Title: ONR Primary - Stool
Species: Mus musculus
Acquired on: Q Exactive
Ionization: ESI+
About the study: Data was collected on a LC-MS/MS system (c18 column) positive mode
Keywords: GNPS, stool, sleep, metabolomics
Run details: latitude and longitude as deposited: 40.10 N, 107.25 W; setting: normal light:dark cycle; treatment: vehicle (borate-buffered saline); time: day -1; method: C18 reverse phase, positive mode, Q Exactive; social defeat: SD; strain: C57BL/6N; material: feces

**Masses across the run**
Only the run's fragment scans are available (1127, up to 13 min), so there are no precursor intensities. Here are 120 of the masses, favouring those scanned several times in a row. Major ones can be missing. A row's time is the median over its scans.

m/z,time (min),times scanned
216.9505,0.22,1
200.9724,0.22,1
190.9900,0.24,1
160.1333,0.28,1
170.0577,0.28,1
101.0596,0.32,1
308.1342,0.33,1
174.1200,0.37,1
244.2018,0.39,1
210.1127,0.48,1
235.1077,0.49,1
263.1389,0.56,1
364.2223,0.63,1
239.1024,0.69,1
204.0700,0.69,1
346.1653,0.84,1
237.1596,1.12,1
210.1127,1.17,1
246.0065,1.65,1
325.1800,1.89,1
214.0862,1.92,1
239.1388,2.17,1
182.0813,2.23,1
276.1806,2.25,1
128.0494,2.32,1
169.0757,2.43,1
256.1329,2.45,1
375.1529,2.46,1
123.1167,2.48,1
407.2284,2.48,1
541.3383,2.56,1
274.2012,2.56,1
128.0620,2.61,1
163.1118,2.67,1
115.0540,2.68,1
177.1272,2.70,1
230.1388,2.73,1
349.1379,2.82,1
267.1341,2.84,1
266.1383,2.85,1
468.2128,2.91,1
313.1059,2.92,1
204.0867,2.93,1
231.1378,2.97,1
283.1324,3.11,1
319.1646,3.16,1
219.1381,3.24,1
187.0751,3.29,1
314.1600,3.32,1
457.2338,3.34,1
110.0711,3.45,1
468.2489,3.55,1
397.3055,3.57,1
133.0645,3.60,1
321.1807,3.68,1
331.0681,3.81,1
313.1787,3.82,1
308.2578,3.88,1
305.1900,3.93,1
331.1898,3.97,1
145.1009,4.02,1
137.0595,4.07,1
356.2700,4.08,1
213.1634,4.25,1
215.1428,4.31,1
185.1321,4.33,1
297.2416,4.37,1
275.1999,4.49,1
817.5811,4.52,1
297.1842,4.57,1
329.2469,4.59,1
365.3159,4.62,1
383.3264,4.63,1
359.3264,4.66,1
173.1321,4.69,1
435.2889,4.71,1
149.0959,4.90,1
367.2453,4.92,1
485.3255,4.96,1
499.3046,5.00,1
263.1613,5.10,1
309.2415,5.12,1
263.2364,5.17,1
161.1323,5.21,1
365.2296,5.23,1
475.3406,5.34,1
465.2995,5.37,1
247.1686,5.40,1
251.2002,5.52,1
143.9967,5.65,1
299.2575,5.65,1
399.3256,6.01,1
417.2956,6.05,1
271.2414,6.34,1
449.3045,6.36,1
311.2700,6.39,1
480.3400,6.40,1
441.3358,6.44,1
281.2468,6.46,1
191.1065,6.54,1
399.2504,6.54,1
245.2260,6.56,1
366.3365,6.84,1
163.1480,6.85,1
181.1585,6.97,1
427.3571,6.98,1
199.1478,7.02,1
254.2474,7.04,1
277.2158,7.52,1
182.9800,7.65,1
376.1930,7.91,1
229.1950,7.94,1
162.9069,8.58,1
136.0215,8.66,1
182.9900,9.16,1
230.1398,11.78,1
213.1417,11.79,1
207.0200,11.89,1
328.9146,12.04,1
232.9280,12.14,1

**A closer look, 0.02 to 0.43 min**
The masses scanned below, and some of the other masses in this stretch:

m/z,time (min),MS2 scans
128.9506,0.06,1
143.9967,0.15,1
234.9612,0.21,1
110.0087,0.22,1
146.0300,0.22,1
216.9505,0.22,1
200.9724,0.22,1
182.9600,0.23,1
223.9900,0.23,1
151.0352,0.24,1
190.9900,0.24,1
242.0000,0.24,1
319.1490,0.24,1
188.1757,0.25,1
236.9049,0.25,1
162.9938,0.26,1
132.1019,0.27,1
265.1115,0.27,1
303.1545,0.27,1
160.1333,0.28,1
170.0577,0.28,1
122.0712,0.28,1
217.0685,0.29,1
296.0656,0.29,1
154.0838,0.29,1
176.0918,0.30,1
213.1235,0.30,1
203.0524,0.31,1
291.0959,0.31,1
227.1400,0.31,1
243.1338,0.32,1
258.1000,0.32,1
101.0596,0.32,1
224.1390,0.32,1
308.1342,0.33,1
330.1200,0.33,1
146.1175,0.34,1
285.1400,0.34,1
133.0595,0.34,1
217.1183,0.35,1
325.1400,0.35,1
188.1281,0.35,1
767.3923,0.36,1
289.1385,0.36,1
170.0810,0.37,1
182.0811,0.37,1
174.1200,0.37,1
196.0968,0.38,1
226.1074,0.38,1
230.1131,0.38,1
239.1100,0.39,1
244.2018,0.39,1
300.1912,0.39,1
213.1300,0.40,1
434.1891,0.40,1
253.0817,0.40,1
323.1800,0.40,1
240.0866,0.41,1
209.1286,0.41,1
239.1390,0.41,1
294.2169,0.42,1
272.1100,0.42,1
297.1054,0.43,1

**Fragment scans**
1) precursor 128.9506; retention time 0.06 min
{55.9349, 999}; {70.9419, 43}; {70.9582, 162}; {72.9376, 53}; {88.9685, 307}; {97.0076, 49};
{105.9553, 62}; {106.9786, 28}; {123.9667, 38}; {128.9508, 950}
Likely inorganic or metal-containing ion.

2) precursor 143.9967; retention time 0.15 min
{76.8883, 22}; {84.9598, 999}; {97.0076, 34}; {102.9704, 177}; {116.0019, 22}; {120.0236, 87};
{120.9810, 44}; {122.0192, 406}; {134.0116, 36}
Likely inorganic or metal-containing ion. A better scan would help confirm this.

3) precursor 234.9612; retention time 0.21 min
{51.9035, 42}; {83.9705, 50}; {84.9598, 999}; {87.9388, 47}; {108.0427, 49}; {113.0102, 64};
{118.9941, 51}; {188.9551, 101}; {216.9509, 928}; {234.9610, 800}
Likely inorganic or metal-containing ion.

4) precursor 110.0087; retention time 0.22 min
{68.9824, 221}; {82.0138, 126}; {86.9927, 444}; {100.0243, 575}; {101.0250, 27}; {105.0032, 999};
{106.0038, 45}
Reads as magnesium adduct ion (MgC3H4NO2+).

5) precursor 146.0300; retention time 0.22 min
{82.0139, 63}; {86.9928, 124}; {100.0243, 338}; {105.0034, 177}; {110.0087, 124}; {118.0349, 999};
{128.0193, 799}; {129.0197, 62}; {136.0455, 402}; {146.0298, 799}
Reads as magnesium adduct ion (MgC3H8NO4+).

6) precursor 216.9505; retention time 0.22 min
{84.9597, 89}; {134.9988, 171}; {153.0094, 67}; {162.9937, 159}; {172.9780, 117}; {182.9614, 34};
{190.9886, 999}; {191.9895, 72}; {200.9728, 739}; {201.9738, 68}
Likely inorganic or metal-containing ion. A better scan would help confirm this.

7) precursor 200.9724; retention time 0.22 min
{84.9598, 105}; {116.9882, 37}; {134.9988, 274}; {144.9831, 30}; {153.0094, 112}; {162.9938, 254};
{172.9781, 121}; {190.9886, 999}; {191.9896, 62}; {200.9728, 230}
Reads as calcium adduct ion (CaC8H3NO3+).

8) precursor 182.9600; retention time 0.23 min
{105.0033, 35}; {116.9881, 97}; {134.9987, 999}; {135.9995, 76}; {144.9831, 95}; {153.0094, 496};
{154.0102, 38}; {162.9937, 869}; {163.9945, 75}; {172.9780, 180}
Reads as calcium adduct ion (CaC6H2NO2Na+).

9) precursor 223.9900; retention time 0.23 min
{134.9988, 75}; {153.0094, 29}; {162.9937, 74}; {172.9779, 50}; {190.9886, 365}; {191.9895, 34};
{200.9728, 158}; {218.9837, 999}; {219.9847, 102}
Likely metal adduct ion.

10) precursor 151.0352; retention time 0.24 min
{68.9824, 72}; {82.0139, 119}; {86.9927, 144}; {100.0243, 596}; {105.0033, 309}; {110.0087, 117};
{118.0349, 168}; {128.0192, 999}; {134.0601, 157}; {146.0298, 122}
Reads as magnesium adduct ion (MgC5H7N2O2+).

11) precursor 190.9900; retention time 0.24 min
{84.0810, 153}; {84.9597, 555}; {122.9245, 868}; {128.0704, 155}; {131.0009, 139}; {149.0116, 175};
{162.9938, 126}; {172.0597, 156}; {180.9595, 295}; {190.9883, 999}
No confident match or formula.

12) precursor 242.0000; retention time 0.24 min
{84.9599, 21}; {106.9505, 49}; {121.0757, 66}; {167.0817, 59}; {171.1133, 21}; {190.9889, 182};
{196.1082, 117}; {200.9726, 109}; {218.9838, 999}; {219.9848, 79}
Likely inorganic or metal-containing ion. A better scan would help confirm this.

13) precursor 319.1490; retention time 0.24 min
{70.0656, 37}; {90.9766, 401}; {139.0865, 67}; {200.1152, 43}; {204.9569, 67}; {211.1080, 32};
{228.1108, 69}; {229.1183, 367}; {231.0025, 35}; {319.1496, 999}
Losses from the precursor: C6H12O6 to 139.0865. Low-mass fragments fit 139.0865 C7H11N2O+, 70.0656 C4H8N+.

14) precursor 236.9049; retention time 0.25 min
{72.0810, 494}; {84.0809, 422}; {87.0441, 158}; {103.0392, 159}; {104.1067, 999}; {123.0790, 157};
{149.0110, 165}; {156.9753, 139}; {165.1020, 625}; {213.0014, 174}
No annotation.

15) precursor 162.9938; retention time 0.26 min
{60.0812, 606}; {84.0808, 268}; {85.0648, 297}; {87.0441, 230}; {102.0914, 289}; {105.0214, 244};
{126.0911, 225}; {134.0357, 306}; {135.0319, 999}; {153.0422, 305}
Unknown.

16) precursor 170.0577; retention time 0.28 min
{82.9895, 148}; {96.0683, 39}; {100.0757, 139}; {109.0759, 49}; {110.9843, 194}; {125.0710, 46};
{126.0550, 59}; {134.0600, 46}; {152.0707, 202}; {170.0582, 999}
Losses from the precursor: C3H9N to 110.9843. Best ion formula, uncertain: C6H13KNO2+. Another ion of the same compound would help confirm this.

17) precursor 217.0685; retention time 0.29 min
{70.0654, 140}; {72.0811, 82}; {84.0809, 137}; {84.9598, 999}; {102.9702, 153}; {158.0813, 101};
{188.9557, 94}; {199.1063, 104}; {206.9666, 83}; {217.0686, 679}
Low-mass fragments fit 70.0654 C4H8N+.

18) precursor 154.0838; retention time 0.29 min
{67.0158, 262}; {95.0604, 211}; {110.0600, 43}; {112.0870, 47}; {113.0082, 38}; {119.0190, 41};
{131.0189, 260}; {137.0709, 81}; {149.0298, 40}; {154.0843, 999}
C6H13NNaO2+; most likely C6H13NO2 as [M+Na]+. No structure assigned.

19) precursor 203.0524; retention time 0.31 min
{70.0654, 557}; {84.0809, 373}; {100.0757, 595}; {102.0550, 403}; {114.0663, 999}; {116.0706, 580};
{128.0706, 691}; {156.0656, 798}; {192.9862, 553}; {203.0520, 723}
No annotation.

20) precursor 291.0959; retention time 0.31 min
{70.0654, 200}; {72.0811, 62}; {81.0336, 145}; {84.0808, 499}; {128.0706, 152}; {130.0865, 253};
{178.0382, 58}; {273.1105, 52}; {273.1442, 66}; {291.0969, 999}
Low-mass fragments fit 130.0865 C6H12NO2+, 128.0706 C6H10NO2+, 84.0808 C5H10N+, 81.0336 C5H5O+, 70.0654 C4H8N+.

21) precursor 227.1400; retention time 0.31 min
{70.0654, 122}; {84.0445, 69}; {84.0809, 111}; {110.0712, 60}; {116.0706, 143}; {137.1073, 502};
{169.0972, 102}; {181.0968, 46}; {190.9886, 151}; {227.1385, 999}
C11H19N2O3+; most likely C11H18N2O3 as [M+H]+. No structure assigned.

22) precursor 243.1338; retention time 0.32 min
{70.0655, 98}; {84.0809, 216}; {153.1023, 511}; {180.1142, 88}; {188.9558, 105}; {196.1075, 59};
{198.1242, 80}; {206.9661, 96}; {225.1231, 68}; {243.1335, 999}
Losses from the precursor: H2O to 225.1231. Ion formula C11H19N2O4+; adduct and structure open. A better scan would help confirm this.

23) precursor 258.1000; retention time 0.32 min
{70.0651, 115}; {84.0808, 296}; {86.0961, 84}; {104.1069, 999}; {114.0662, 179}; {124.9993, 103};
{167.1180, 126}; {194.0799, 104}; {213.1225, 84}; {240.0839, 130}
Low-mass fragments fit 167.1180 C9H15N2O+, 114.0662 C4H8N3O+, 104.1069 C5H14NO+, 84.0808 C5H10N+, 70.0651 C4H8N+. Tentative formulas, best first: C11H17ClN3O2+ 0.15; C8H20NO6S+ 0.13.

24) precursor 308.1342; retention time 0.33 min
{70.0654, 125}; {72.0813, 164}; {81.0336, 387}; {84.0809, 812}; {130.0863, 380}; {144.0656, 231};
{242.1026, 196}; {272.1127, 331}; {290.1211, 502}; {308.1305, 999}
Losses from the precursor: 2 H2O to 272.1127. Low-mass fragments fit 144.0656 C6H10NO3+, 130.0863 C6H12NO2+, 84.0809 C5H10N+, 81.0336 C5H5O+, 72.0813 C4H10N+.

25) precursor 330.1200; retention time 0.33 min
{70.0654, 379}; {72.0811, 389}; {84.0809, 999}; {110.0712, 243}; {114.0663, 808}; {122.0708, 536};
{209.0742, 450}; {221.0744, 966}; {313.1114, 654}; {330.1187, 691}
Low-mass fragments fit 122.0708 C6H8N3+, 114.0663 C4H8N3O+, 84.0809 C5H10N+, 72.0811 C4H10N+, 70.0654 C4H8N+.

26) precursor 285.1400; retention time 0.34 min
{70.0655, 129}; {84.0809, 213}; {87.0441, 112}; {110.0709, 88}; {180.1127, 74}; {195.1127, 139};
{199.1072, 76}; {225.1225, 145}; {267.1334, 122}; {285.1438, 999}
Low-mass fragments fit 84.0809 C5H10N+, 70.0655 C4H8N+.

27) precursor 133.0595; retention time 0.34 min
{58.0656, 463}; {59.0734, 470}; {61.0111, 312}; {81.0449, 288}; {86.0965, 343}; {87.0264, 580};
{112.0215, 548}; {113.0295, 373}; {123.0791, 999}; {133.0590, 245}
Low-mass fragments fit 81.0449 C4H5N2+, 58.0656 C3H8N+.

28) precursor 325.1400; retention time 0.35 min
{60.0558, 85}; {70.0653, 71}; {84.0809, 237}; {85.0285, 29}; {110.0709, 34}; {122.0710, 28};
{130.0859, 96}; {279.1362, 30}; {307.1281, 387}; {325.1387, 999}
Best ion formula, uncertain: C15H21N2O6+. A better scan would help confirm this.

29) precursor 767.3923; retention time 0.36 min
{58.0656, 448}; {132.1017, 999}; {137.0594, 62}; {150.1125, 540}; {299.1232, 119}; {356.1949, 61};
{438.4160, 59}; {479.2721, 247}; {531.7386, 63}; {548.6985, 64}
Low-mass fragments fit 150.1125 C6H16NO3+, 132.1017 C6H14NO2+, 58.0656 C3H8N+.

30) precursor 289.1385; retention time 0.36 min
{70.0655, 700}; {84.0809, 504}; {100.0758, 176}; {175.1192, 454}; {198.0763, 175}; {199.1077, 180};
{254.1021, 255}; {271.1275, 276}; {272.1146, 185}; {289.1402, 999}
Losses from the precursor: H2O to 271.1275, H2O + NH3 to 254.1021, C3H9NO2 to 198.0763. Best ion formula, uncertain: C12H21N2O6+.

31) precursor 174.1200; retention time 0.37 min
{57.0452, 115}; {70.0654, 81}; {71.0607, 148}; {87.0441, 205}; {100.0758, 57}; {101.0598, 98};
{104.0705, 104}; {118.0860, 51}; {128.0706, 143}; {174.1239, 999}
No annotation.

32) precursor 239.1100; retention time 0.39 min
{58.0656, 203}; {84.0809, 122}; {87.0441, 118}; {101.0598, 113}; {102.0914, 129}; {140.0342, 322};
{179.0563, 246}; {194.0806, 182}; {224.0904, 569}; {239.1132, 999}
Low-mass fragments fit 102.0914 C5H12NO+, 101.0598 C5H9O2+, 87.0441 C4H7O2+, 84.0809 C5H10N+, 58.0656 C3H8N+.

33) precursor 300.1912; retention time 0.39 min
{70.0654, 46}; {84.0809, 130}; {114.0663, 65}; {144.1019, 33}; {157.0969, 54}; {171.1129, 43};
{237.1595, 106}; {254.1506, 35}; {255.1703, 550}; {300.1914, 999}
Losses from the precursor: CH3NO to 255.1703. Best ion formula, uncertain: C14H26N3O4+. A better scan would help confirm this.

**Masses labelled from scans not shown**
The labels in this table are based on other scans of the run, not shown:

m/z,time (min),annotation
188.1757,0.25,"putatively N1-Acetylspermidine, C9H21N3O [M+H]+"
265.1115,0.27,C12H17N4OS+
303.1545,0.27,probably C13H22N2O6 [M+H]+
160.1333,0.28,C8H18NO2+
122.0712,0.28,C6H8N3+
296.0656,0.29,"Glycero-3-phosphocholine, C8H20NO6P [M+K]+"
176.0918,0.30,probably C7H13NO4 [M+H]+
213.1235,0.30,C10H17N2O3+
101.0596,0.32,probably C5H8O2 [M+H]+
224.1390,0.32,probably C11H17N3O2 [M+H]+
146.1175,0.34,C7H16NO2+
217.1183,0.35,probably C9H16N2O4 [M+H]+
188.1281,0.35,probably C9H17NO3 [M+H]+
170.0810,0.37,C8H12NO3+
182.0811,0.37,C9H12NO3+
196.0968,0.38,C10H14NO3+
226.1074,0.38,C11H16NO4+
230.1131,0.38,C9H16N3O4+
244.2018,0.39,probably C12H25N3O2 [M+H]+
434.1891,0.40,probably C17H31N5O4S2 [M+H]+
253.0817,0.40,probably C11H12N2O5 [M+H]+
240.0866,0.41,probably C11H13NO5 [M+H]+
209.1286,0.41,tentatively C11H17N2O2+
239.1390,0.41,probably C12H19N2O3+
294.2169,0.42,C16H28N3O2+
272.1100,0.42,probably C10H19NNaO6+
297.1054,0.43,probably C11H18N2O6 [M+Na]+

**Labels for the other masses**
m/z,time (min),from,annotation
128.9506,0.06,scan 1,probably an inorganic or metal-containing ion
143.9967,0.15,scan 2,probably an inorganic or metal-containing ion
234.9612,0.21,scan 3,probably an inorganic or metal-containing ion
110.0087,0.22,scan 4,probably a magnesium adduct ion
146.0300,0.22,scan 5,probably a magnesium adduct ion
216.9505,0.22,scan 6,probably an inorganic or metal-containing ion
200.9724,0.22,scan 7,probably a calcium adduct ion
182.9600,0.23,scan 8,probably a calcium adduct ion
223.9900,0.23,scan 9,probably a metal adduct ion
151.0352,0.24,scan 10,probably a magnesium adduct ion
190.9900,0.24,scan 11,unlabelled
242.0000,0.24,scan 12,probably an inorganic or metal-containing ion
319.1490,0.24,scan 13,unlabelled
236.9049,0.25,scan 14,unlabelled
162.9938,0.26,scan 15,unlabelled
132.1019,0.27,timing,probably [M+H]+ of the molecule that gives 154.0838 (C6H13NO2)
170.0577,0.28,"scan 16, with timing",probably [M+K]+ of the molecule that gives 154.0838 (C6H13NO2)
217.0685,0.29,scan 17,unlabelled
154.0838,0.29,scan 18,probably C6H13NO2 [M+Na]+
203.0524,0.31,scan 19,unlabelled
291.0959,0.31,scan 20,unlabelled
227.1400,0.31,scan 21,probably C11H18N2O3 [M+H]+
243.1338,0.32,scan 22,probably C11H19N2O4+
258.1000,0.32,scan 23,unlabelled
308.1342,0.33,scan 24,unlabelled
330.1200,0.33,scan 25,unlabelled
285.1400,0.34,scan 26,unlabelled
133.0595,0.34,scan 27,unlabelled
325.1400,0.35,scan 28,tentatively C15H21N2O6+
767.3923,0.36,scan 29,unlabelled
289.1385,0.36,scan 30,tentatively C12H21N2O6+
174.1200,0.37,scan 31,unlabelled
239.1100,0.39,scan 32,unlabelled
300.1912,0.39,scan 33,tentatively C14H26N3O4+
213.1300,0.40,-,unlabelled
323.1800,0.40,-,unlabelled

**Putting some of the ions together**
- At 0.29 min, 3 masses probably come from one molecule, C6H13NO2: 154.0838 [M+Na]+, 132.1019 [M+H]+ and 170.0577 [M+K]+.